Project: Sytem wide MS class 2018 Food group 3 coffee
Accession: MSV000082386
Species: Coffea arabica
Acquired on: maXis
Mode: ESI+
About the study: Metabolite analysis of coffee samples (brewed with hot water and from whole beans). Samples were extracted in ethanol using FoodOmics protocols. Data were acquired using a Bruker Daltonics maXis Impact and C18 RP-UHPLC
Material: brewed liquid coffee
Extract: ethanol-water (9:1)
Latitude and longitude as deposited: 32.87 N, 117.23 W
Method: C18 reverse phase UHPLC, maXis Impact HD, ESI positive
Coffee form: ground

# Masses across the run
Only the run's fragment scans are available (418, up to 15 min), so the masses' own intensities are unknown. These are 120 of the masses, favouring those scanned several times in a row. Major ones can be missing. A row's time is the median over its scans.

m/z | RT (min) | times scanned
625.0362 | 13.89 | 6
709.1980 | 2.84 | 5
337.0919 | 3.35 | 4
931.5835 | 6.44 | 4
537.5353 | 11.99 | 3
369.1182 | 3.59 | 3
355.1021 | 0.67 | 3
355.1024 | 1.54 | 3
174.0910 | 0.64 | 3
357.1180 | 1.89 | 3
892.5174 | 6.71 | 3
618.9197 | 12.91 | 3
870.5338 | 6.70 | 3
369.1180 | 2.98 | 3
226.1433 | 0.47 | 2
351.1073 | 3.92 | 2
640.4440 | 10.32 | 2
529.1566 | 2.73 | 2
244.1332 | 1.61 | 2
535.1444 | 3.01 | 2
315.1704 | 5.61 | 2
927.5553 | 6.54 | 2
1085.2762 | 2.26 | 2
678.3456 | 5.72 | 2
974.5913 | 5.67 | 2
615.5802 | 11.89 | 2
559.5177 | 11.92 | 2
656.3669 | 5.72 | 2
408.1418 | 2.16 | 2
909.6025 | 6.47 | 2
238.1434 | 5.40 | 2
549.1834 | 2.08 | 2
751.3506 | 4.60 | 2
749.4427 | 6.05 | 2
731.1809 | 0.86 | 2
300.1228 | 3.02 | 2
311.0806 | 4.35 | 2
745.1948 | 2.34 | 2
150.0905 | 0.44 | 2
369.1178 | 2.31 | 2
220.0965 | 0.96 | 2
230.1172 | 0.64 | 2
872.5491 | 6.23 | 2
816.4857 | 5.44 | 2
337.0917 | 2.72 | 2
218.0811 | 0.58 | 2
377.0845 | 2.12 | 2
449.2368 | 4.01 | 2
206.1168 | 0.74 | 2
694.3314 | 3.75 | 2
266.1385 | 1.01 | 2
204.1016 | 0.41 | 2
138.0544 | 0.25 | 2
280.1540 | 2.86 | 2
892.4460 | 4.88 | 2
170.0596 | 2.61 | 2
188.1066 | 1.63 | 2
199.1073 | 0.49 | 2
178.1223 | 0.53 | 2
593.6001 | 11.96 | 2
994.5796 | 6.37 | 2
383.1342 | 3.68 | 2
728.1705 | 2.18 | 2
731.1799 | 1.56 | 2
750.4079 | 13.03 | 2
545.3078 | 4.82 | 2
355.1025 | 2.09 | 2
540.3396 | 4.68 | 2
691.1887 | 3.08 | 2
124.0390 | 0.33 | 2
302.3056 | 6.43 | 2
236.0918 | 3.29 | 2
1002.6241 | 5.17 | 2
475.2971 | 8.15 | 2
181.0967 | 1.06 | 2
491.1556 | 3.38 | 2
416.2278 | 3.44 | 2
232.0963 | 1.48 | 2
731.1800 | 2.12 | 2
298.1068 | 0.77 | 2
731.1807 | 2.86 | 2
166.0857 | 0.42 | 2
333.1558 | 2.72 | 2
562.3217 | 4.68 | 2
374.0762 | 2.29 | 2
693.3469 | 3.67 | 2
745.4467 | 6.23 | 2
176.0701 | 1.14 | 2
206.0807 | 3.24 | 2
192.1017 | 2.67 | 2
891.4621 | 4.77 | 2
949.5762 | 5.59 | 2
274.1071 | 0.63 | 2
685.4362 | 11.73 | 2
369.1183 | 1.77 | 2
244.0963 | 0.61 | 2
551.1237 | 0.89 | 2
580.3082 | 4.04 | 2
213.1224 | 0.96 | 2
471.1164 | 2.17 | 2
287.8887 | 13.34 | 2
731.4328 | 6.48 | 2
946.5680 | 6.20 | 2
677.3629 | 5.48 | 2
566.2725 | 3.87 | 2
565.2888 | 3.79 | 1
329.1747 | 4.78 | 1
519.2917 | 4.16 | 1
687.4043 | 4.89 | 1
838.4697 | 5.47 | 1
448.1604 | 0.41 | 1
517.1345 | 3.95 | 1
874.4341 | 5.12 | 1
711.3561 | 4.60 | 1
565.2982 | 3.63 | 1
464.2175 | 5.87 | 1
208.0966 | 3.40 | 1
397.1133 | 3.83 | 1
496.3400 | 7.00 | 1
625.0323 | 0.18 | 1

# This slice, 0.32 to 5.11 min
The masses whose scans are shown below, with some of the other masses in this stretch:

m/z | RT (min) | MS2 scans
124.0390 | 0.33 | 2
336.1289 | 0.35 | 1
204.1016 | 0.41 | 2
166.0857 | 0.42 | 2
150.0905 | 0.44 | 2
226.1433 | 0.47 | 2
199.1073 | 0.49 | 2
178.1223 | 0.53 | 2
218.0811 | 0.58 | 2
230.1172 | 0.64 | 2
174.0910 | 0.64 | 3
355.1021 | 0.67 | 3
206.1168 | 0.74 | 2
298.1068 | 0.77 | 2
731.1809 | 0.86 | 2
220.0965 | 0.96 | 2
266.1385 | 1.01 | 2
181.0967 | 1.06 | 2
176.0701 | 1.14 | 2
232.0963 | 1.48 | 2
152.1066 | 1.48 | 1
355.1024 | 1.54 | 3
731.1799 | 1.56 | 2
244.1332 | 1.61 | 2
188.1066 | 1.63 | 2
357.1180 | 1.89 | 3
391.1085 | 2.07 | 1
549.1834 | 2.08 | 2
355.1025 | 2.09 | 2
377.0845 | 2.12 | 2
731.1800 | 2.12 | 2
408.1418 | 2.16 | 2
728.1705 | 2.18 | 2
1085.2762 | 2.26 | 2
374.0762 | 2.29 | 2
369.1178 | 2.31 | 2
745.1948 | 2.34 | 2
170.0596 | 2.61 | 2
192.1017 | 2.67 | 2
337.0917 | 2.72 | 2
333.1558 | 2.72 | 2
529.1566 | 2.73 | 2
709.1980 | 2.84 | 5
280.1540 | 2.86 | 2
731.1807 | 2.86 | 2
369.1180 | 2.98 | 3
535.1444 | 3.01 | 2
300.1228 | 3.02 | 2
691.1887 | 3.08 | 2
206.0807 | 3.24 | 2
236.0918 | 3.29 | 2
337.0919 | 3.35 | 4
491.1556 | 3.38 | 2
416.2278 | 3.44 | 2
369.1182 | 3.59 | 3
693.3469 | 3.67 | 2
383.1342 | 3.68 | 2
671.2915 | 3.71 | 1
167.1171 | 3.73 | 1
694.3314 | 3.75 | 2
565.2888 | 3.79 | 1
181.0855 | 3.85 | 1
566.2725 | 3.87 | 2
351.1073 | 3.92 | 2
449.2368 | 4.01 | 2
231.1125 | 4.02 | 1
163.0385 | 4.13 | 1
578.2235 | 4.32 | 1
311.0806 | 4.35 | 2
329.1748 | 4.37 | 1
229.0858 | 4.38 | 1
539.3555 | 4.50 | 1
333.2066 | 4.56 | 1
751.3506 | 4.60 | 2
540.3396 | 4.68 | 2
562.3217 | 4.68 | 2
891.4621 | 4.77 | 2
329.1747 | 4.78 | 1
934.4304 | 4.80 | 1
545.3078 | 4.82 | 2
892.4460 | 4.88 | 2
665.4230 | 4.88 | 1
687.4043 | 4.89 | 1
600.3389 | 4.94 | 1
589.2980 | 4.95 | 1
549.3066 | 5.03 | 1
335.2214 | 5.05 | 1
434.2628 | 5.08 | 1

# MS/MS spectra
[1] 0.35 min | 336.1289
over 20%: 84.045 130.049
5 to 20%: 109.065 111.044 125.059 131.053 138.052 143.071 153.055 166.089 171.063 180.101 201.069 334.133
By mass alone: 130.049 C5H8NO3+, 84.045 C4H6NO+. Often a marker: 84.045 (glutamate or glutamine fragment); isomers are possible.

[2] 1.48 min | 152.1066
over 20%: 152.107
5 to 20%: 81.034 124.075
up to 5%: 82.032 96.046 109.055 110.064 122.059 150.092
Likely formula C9H13NO ([M+H]+, ion C9H14NO+).
Annotated peaks: 152.107 precursor; 124.075 C7H10NO+ loss of C2H4; 122.059 C7H8NO+ loss of C2H6; 81.034 C5H5O+ loss of C4H9N

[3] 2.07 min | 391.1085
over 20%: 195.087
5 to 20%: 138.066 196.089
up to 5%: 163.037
Tentative formulas, best first: C17H19N4O5S+ 0.08.

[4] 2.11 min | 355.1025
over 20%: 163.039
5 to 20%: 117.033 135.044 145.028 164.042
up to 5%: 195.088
Putatively Chlorogenic Acid (C16H18O9, [M+H]+): OC1(C(=O)O)CC(O)C(O)C(OC(=O)C=Cc2ccc(O)c(O)c2)C1 Ambiguous: Cryptochlorogenic acid (O=C(C=Cc1ccc(O)c(O)c1)OC1C(O)CC(O)(C(=O)O)CC1O) fits too.
Annotated peaks: 163.039 C9H7O3+ loss of C7H12O6; 145.028 C9H5O2+; 135.044 C8H7O2+; 117.033 C8H5O+

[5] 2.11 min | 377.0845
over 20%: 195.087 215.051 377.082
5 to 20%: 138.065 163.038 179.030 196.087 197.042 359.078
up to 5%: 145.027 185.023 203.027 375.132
Elutes with scan 4, and the two masses fit one molecule, C16H18O9, as [M+H]+ there and [M+Na]+ here. So this ion is probably C16H18NaO9+.

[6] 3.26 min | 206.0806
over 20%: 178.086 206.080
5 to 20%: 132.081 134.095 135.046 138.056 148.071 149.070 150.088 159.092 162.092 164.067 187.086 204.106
Likely formula C11H11NO3 ([M+H]+, ion C11H12NO3+). This scan alone may not settle the call.
Annotated peaks: 206.080 precursor; 178.086 C10H12NO2+ loss of CO; 162.092 C10H12NO+ loss of CO2; 134.095 C9H12N+ loss of C2O3; 132.081 C9H10N+ loss of C2H2O3

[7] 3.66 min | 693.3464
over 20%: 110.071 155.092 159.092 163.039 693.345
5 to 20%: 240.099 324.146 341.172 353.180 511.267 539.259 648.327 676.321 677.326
Likely formula C33H44N10O7 ([M+H]+, ion C33H45N10O7+).
Annotated peaks: 693.345 precursor; 676.321 C33H42N9O7+ loss of NH3; 648.327 C32H42N9O6+ loss of CH3NO; 539.259 C27H35N6O6+ loss of C6H10N4O; 163.039 C9H7O3+; 159.092 C10H11N2+; 155.092 C6H11N4O+; 110.071 C5H8N3+

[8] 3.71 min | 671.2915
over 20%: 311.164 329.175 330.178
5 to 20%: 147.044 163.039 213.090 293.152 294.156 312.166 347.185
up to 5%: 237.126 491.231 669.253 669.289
Likely formula C32H46O15 ([M+H]+, ion C32H47O15+).
Annotated peaks: 491.231 C19H39O14+ loss of C13H8O; 347.185 C20H27O5+; 329.175 C20H25O4+; 311.164 C20H23O3+; 293.152 C20H21O2+; 213.090 C14H13O2+; 163.039 C9H7O3+; 147.044 C9H7O2+

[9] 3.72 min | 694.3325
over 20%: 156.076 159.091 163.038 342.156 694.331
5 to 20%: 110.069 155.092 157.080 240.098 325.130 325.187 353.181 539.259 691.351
Likely formula C33H43N9O8 ([M+H]+, ion C33H44N9O8+).
Candidates for C33H43N9O8 [M+H]+, with the chance of each: CCC(C)C(NC(=O)C(CCC(N)=O)NC(=O)C1CCC(=O)N1)C(=O)NC(Cc1c[nH]c2ccccc12)C(=O)NC(Cc1cnc[nH]1)C(=O)O (in silico) (0.11); CC(C)CC(NC(=O)C(CCC(N)=O)NC(=O)C1CCC(=O)N1)C(=O)NC(Cc1c[nH]c2ccccc12)C(=O)NC(Cc1cnc[nH]1)C(=O)O (in silico) (0.04); not listed (0.85)
Annotated peaks: 694.331 precursor; 163.038 C9H7O3+; 159.091 C10H11N2+; 156.076 C6H10N3O2+; 155.092 C6H11N4O+

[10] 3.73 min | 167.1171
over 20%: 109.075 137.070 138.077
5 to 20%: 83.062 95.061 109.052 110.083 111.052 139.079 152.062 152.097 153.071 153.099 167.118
Likely formula C9H14N2O ([M+H]+, ion C9H15N2O+).
Candidates for C9H14N2O [M+H]+, with the chance of each: CCC(C)c1nccnc1OC (0.49); not listed (0.51)
Annotated peaks: 167.118 precursor; 138.077 C7H10N2O+•; 137.070 C7H9N2O+ loss of C2H6; 109.075 C6H9N2+ loss of C3H6O

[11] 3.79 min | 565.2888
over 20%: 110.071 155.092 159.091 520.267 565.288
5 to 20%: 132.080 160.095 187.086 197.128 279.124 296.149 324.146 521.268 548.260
Likely formula C28H36N8O5 ([M+H]+, ion C28H37N8O5+).
Candidates for C28H36N8O5 [M+H]+, with the chance of each: CC(C)CC(NC(=O)C1CCC(=O)N1)C(=O)NC(Cc1c[nH]c2ccccc12)C(=O)NC(Cc1cnc[nH]1)C(N)=O (in silico) (0.12); CCC(C)C(NC(=O)C1CCC(=O)N1)C(=O)NC(Cc1c[nH]c2ccccc12)C(=O)NC(Cc1cnc[nH]1)C(N)=O (in silico) (0.06); not listed (0.82)
Annotated peaks: 565.288 precursor; 548.260 C28H34N7O5+ loss of NH3; 520.267 C27H34N7O4+ loss of CH3NO; 197.128 C10H17N2O2+; 187.086 C11H11N2O+; 159.091 C10H11N2+; 155.092 C6H11N4O+; 132.080 C9H10N+; 110.071 C5H8N3+

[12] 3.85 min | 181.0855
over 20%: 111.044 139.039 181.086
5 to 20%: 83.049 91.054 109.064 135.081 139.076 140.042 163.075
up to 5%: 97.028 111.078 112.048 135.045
Likely formula C10H12O3 ([M+H]+, ion C10H13O3+).
Annotated peaks: 181.086 precursor; 163.075 C10H11O2+ loss of H2O; 139.076 C8H11O2+ loss of C2H2O; 139.039 C7H7O3+ loss of C3H6; 111.044 C6H7O2+ loss of C4H6O; 109.064 C7H9O+ loss of C3H4O2; 91.054 C7H7+ loss of C3H6O3; 83.049 C5H7O+ loss of C5H6O2

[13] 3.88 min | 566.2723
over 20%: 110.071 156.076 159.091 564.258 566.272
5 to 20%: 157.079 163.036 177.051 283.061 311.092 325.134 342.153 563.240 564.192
Likely formula C28H35N7O6 ([M+H]+, ion C28H36N7O6+). Likely class: Polypeptides.
Candidates for C28H35N7O6 [M+H]+, with the chance of each: CCC(C)C(NC(=O)C1CCC(=O)N1)C(=O)NC(Cc1c[nH]c2ccccc12)C(=O)NC(Cc1cnc[nH]1)C(=O)O (in silico) (0.16); CC(C)CC(NC(=O)C1CCC(=O)N1)C(=O)NC(Cc1c[nH]c2ccccc12)C(=O)NC(Cc1cnc[nH]1)C(=O)O (in silico) (0.06); not listed (0.78)
Annotated peaks: 566.272 precursor; 325.134 C22H17N2O+; 159.091 C10H11N2+; 156.076 C6H10N3O2+; 110.071 C5H8N3+

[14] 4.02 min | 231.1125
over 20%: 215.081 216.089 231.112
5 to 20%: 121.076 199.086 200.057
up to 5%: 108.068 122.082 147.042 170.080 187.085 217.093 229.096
Likely formula C13H14N2O2 ([M+H]+, ion C13H15N2O2+).
Candidates for C13H14N2O2 [M+H]+, with the chance of each: 2-methoxy-4-[(E)-2-(5-methyl-1H-pyrazol-3-yl)ethenyl]phenol, COc1cc(C=Cc2cc(C)[nH]n2)ccc1O (0.08); 3-methoxy-4-[(E)-2-(5-methyl-1H-pyrazol-3-yl)ethenyl]phenol, COc1cc(O)ccc1C=Cc1cc(C)[nH]n1 (0.05); 2-methoxy-5-[2-(5-methyl-1H-pyrazol-3-yl)ethenyl]phenol, COc1ccc(C=Cc2cc(C)[nH]n2)cc1O (0.04); not listed (0.83)
Annotated peaks: 231.112 precursor; 216.089 C12H12N2O2+•; 215.081 C12H11N2O2+ loss of CH4; 199.086 C12H11N2O+ loss of CH4O; 121.076 C7H9N2+ loss of C6H6O2

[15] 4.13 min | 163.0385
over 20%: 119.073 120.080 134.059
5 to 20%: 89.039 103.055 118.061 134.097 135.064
Mass differences fit C2H2O3 to 89.039. By mass alone: 103.055 C8H7+, 89.039 C7H5+.

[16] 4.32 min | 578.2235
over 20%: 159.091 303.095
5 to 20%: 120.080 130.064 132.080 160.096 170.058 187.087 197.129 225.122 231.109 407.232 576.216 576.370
Likely formula C29H31N5O8 ([M+H]+, ion C29H32N5O8+). Likely class: Polypeptides.
Candidates for C29H31N5O8 [M+H]+, with the chance of each: O=C(O)CC(NC(=O)C(Cc1c[nH]c2ccccc12)NC(=O)C(Cc1ccccc1)NC(=O)C1CCC(=O)N1)C(=O)O (in silico) (0.12); not listed (0.88)
Annotated peaks: 231.109 C8H15N4O4+; 225.122 C11H17N2O3+; 197.129 C10H17N2O2+; 187.087 C11H11N2O+; 159.091 C10H11N2+; 132.080 C9H10N+; 130.064 C9H8N+; 120.080 C8H10N+

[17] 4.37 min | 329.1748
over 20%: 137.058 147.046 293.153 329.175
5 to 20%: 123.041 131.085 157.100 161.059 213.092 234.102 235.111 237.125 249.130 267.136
Likely formula C20H24O4 ([M+H]+, ion C20H25O4+).
Annotated peaks: 329.175 precursor; 293.153 C20H21O2+ loss of 2 H2O; 267.136 C18H19O2+ loss of C2H6O2; 237.125 C17H17O+ loss of C3H8O3; 235.111 C17H15O+; 234.102 C17H14O+•; 213.092 C14H13O2+ loss of C6H12O2; 161.059 C10H9O2+ loss of C10H16O2; 157.100 C12H13+ loss of C8H12O4; 137.058 C8H9O2+ loss of C12H16O2; 131.085 C10H11+ loss of C10H14O4

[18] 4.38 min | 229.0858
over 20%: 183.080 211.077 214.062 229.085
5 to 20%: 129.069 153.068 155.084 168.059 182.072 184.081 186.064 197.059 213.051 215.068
Likely formula C14H12O3 ([M+H]+, ion C14H13O3+).
Candidates for C14H12O3 [M+H]+, with the chance of each: Pannarol, Cc1cc(O)c2c(c1)oc1cc(O)cc(C)c12 (0.27); 3,7-dimethyldibenzofuran-1,9-diol, Cc1cc(O)c2c(c1)oc1cc(C)cc(O)c12 (0.06); 3,7-dihydroxy-1,9-dimethyldibenzofuran, Cc1cc(O)cc2oc3cc(O)cc(C)c3c12 (0.05); 9-methylfluorene-2,7,9-triol, CC1(O)c2cc(O)ccc2-c2ccc(O)cc21 (0.05); not listed (0.57)
Annotated peaks: 229.085 precursor; 214.062 C13H10O3+•; 197.059 C13H9O2+ loss of CH4O; 183.080 C13H11O+ loss of CH2O2; 155.084 C12H11+ loss of C2H2O3; 129.069 C10H9+ loss of C4H4O3

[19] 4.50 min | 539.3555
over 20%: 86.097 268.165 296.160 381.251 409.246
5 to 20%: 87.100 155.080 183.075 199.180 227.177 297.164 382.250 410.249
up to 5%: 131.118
By mass alone: 86.097 C5H12N+. Often a marker: 86.097 (leucine or isoleucine immonium); isomers are possible.

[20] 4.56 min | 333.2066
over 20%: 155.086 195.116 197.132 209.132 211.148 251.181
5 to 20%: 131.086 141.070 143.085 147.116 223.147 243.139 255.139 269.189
Likely formula C20H28O4 ([M+H]+, ion C20H29O4+).
Candidates for C20H28O4 [M+H]+, with the chance of each: CC(C)(O)c1ccc2c(c1)C(O)CC1C(C)(C(=O)O)CCCC21C (0.15); CC(C)(O)c1ccc2c(c1)CCC1C(C)(C(=O)O)CCC(O)C21C (0.07); 1beta,7beta-Dihydroxydehydroabietic acid, CC(C)c1ccc2c(c1)C(O)CC1C(C)(C(=O)O)CCC(O)C21C (0.04); not listed (0.74)
Annotated peaks: 269.189 C19H25O+ loss of CH2O2 + H2O; 251.181 C19H23+; 223.147 C17H19+; 211.148 C16H19+ loss of C4H10O4; 197.132 C15H17+ loss of C5H12O4; 155.086 C12H11+ loss of C8H18O4; 147.116 C11H15+ loss of C9H14O4; 143.085 C11H11+ loss of C9H18O4; 141.070 C11H9+ loss of C9H20O4; 131.086 C10H11+

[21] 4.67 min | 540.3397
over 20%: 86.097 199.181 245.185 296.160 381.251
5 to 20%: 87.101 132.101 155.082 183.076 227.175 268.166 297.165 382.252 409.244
Likely formula C26H45N5O7 ([M+H]+, ion C26H46N5O7+).
Annotated peaks: 409.244 C20H33N4O5+ loss of C6H13NO2; 296.160 C14H22N3O4+; 268.166 C13H22N3O3+; 245.185 C12H25N2O3+; 227.175 C12H23N2O2+; 199.181 C11H23N2O+; 183.076 C8H11N2O3+; 155.082 C7H11N2O2+; 132.101 C6H14NO2+; 86.097 C5H12N+

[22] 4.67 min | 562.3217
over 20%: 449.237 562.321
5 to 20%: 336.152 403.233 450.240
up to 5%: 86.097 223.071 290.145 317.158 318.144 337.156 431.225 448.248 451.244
Comes out with scan 21, and the two masses fit one molecule, C26H45N5O7, as [M+H]+ there and [M+Na]+ here. The ion is then C26H45N5NaO7+.
Annotated peaks: 562.321 precursor; 431.225 C20H32N4NaO5+ loss of C6H13NO2; 318.144 C16H20N3O4+

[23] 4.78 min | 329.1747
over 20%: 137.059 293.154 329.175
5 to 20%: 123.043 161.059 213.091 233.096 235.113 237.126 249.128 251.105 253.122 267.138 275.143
Composition C20H25O4+; not identified further.
Annotated peaks: 329.175 precursor; 293.154 C20H21O2+ loss of 2 H2O; 275.143 C20H19O+ loss of 3 H2O; 267.138 C18H19O2+ loss of C2H6O2; 253.122 C17H17O2+ loss of C3H8O2; 251.105 C17H15O2+; 249.128 C18H17O+; 237.126 C17H17O+ loss of C3H8O3; 235.113 C17H15O+; 233.096 C17H13O+; 213.091 C14H13O2+ loss of C6H12O2; 161.059 C10H9O2+ loss of C10H16O2; 137.059 C8H9O2+ loss of C12H16O2; 123.043 C7H7O2+

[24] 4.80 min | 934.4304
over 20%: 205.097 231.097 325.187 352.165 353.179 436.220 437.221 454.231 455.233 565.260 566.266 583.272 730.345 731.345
Best ion formula, uncertain: C45H60N9O13+.
Annotated peaks: 205.097 C11H13N2O2+

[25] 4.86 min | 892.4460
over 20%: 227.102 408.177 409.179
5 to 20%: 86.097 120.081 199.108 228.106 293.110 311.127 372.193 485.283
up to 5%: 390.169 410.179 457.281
Likely formula C45H61N7O12 ([M+H]+, ion C45H62N7O12+).
Annotated peaks: 199.108 C9H15N2O3+; 120.081 C8H10N+; 86.097 C5H12N+

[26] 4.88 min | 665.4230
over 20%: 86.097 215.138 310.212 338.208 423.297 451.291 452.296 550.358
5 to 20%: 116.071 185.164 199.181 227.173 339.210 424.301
Likely formula C33H56N6O8 ([M+H]+, ion C33H57N6O8+).
Annotated peaks: 550.358 C28H48N5O6+ loss of C5H9NO2; 451.291 C23H39N4O5+; 338.208 C17H28N3O4+; 310.212 C16H28N3O3+; 215.138 C10H19N2O3+; 199.181 C11H23N2O+; 185.164 C10H21N2O+; 116.071 C5H10NO2+; 86.097 C5H12N+

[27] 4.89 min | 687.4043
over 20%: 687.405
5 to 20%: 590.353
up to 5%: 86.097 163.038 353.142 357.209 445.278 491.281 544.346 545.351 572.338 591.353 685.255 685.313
Comes out with scan 26, and together they fit one molecule, C33H56N6O8, as [M+H]+ there and [M+Na]+ here. So this ion is probably C33H56N6NaO8+.
Annotated peaks: 687.405 precursor; 572.338 C28H47N5NaO6+ loss of C5H9NO2; 163.038 C9H7O3+; 86.097 C5H12N+

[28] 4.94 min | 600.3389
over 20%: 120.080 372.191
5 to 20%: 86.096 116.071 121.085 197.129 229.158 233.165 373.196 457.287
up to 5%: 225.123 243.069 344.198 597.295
Likely formula C31H45N5O7 ([M+H]+, ion C31H46N5O7+).
Candidates for C31H45N5O7 [M+H]+, with the chance of each: CCC(C)C(NC(=O)C(Cc1ccccc1)NC(=O)C(CC(C)C)NC(=O)C1CCC(=O)N1)C(=O)N1CCCC1C(=O)O (in silico) (0.09); CCC(C)C(NC(=O)C1CCC(=O)N1)C(=O)NC(Cc1ccccc1)C(=O)NC(C(=O)N1CCCC1C(=O)O)C(C)CC (in silico) (0.07); not listed (0.84)
Annotated peaks: 372.191 C20H26N3O4+; 233.165 C14H21N2O+; 229.158 C16H21O+; 225.123 C11H17N2O3+; 197.129 C10H17N2O2+; 120.080 C8H10N+; 116.071 C5H10NO2+; 86.096 C5H12N+

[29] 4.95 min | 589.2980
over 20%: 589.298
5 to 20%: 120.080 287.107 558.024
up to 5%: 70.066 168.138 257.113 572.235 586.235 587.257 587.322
Best ion formula, uncertain: C28H41N6O8+.
Candidates for C28H40N6O8 [M+H]+, with the chance of each: CC(N)C(=O)N1CCCC1C(=O)NC(Cc1ccccc1)C(=O)N1CCCC1C(=O)NC(CO)C(=O)NC(C)C(=O)O (0.26); not listed (0.74)
Annotated peaks: 589.298 precursor; 168.138 C10H18NO+; 120.080 C8H10N+; 70.066 C4H8N+

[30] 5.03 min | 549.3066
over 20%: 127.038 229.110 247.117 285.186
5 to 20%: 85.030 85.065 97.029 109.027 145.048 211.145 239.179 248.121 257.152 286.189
Composition C30H45O9+; not identified further.
Candidates for C30H46O10 [M+H-H2O]+, with the chance of each: C=C1C2CCC3C4(C)CC(OC5OC(CO)C(O)C(O)C5OC(=O)CC(C)C)CC(C(=O)O)C4CCC3(C2)C1O (0.08); C=C1C2CCC3C4(C)CC(OC5OC(COC(=O)CC(C)C)C(O)C(O)C5O)CC(C(=O)O)C4CCC3(C2)C1O (0.06); not listed (0.86)
Annotated peaks: 285.186 C19H25O2+; 257.152 C17H21O2+; 247.117 C11H19O6+; 239.179 C18H23+; 145.048 C6H9O4+; 127.038 C6H7O3+; 109.027 C6H5O2+; 97.029 C5H5O2+; 85.065 C5H9O+

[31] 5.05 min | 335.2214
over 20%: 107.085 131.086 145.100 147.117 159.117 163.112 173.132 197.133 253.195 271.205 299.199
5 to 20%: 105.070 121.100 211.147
Likely formula C20H30O4 ([M+H]+, ion C20H31O4+).
Annotated peaks: 299.199 C20H27O2+ loss of 2 H2O; 271.205 C19H27O+ loss of CH2O2 + H2O; 253.195 C19H25+; 173.132 C13H17+ loss of C7H14O4; 163.112 C11H15O+ loss of C9H16O3; 159.117 C12H15+ loss of C8H16O4; 147.117 C11H15+ loss of C9H16O4; 145.100 C11H13+ loss of C9H18O4; 131.086 C10H11+; 107.085 C8H11+; 105.070 C8H9+

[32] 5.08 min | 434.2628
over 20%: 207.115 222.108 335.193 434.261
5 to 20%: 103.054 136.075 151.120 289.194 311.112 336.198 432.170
Likely formula C21H37N3O5 ([M+Na]+, ion C21H37N3NaO5+).
Annotated peaks: 434.261 precursor; 335.193 C16H28N2NaO4+ loss of C5H9NO; 151.120 C7H16N2Na+; 136.075 C8H10NO+; 103.054 C8H7+

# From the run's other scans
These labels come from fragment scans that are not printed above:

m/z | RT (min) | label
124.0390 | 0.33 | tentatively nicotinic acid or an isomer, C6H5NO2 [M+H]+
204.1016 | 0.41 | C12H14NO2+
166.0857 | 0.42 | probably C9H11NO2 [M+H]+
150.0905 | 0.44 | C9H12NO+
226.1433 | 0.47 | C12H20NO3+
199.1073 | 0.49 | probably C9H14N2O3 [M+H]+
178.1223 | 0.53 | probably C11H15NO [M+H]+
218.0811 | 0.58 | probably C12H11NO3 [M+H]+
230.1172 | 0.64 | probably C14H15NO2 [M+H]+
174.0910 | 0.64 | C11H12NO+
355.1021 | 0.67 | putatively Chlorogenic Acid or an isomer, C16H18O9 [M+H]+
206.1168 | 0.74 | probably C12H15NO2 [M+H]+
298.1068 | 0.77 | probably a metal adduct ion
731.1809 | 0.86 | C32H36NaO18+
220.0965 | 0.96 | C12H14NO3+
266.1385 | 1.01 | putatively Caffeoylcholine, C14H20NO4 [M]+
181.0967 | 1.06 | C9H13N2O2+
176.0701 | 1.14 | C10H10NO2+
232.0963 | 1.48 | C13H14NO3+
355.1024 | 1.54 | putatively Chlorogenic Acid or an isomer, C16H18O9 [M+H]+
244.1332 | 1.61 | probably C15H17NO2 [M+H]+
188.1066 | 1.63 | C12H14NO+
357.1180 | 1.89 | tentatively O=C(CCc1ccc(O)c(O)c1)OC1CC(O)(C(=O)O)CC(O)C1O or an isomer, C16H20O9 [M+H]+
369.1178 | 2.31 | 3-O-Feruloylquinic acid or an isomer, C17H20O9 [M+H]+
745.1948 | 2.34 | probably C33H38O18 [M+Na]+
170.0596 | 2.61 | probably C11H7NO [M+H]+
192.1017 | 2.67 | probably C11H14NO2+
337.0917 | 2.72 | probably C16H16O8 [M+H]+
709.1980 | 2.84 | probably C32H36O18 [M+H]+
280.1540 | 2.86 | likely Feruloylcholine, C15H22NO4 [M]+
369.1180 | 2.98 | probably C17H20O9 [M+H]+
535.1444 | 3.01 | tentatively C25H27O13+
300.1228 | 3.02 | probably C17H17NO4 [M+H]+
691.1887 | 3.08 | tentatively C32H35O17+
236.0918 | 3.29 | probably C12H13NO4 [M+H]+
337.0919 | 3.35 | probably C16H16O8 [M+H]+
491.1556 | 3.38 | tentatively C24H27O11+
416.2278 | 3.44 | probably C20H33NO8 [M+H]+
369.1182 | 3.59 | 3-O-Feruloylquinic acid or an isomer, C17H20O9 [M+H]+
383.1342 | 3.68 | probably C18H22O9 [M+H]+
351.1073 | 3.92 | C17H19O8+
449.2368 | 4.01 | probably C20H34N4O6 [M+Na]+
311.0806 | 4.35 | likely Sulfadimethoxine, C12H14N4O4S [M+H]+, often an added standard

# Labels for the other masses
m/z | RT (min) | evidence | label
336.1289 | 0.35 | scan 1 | unassigned
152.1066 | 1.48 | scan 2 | probably C9H13NO [M+H]+
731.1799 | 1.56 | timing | probably [2M+Na]+ of the molecule that gives 355.1024 (putatively Chlorogenic Acid or an isomer)
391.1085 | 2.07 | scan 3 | unassigned
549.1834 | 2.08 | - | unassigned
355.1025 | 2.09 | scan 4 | putatively Chlorogenic Acid or an isomer, C16H18O9 [M+H]+
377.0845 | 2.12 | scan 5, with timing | probably [M+Na]+ of the molecule that gives 355.1025 (putatively Chlorogenic Acid or an isomer)
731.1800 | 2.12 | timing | probably [2M+Na]+ of the molecule that gives 355.1025 (putatively Chlorogenic Acid or an isomer)
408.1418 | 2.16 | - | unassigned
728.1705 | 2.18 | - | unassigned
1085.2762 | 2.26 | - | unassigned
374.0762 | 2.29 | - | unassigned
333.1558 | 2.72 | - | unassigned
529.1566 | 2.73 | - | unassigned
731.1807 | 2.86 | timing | probably [M+Na]+ of the molecule that gives 709.1980 (C32H36O18)
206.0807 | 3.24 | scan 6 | probably C11H11NO3 [M+H]+
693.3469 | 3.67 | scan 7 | probably C33H44N10O7 [M+H]+
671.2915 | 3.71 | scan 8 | probably C32H46O15 [M+H]+
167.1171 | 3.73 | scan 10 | probably C9H14N2O [M+H]+
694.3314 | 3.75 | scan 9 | probably C33H43N9O8 [M+H]+
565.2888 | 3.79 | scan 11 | probably C28H36N8O5 [M+H]+
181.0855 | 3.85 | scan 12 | probably C10H12O3 [M+H]+
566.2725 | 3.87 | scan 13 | probably C28H35N7O6 [M+H]+
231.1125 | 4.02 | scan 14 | probably C13H14N2O2 [M+H]+
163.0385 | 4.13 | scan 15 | unassigned
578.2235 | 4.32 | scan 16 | probably C29H31N5O8 [M+H]+
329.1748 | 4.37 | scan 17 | probably C20H24O4 [M+H]+
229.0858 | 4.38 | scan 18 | probably C14H12O3 [M+H]+
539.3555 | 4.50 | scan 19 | unassigned
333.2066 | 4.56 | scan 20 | probably C20H28O4 [M+H]+
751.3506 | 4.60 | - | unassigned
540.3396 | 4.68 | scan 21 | probably C26H45N5O7 [M+H]+
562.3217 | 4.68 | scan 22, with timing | probably [M+Na]+ of the molecule that gives 540.3396 (C26H45N5O7)
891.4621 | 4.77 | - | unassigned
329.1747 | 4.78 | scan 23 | C20H25O4+
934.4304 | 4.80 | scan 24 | tentatively C45H60N9O13+
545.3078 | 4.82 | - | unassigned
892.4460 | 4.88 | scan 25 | probably C45H61N7O12 [M+H]+
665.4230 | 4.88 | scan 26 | probably C33H56N6O8 [M+H]+
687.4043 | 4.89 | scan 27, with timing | probably [M+Na]+ of the molecule that gives 665.4230 (C33H56N6O8)
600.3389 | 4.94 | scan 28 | probably C31H45N5O7 [M+H]+
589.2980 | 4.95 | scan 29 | tentatively C28H41N6O8+
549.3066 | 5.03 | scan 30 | C30H45O9+
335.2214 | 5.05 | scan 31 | probably C20H30O4 [M+H]+
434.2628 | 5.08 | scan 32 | probably C21H37N3O5 [M+Na]+

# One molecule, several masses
- At 1.54 min, 2 masses probably come from one molecule, putatively Chlorogenic Acid or an isomer (C16H18O9): 355.1024 [M+H]+ and 731.1799 [2M+Na]+.
- At 2.09 min, 3 masses probably come from one molecule, putatively Chlorogenic Acid or an isomer (C16H18O9): 355.1025 [M+H]+, 377.0845 [M+Na]+ and 731.1800 [2M+Na]+.
- At 2.84 min, 2 masses probably come from one molecule, C32H36O18: 709.1980 [M+H]+ and 731.1807 [M+Na]+.
- At 4.68 min, 2 masses probably come from one molecule, C26H45N5O7: 540.3396 [M+H]+ and 562.3217 [M+Na]+.
- At 4.88 min, 2 masses probably come from one molecule, C33H56N6O8: 665.4230 [M+H]+ and 687.4043 [M+Na]+.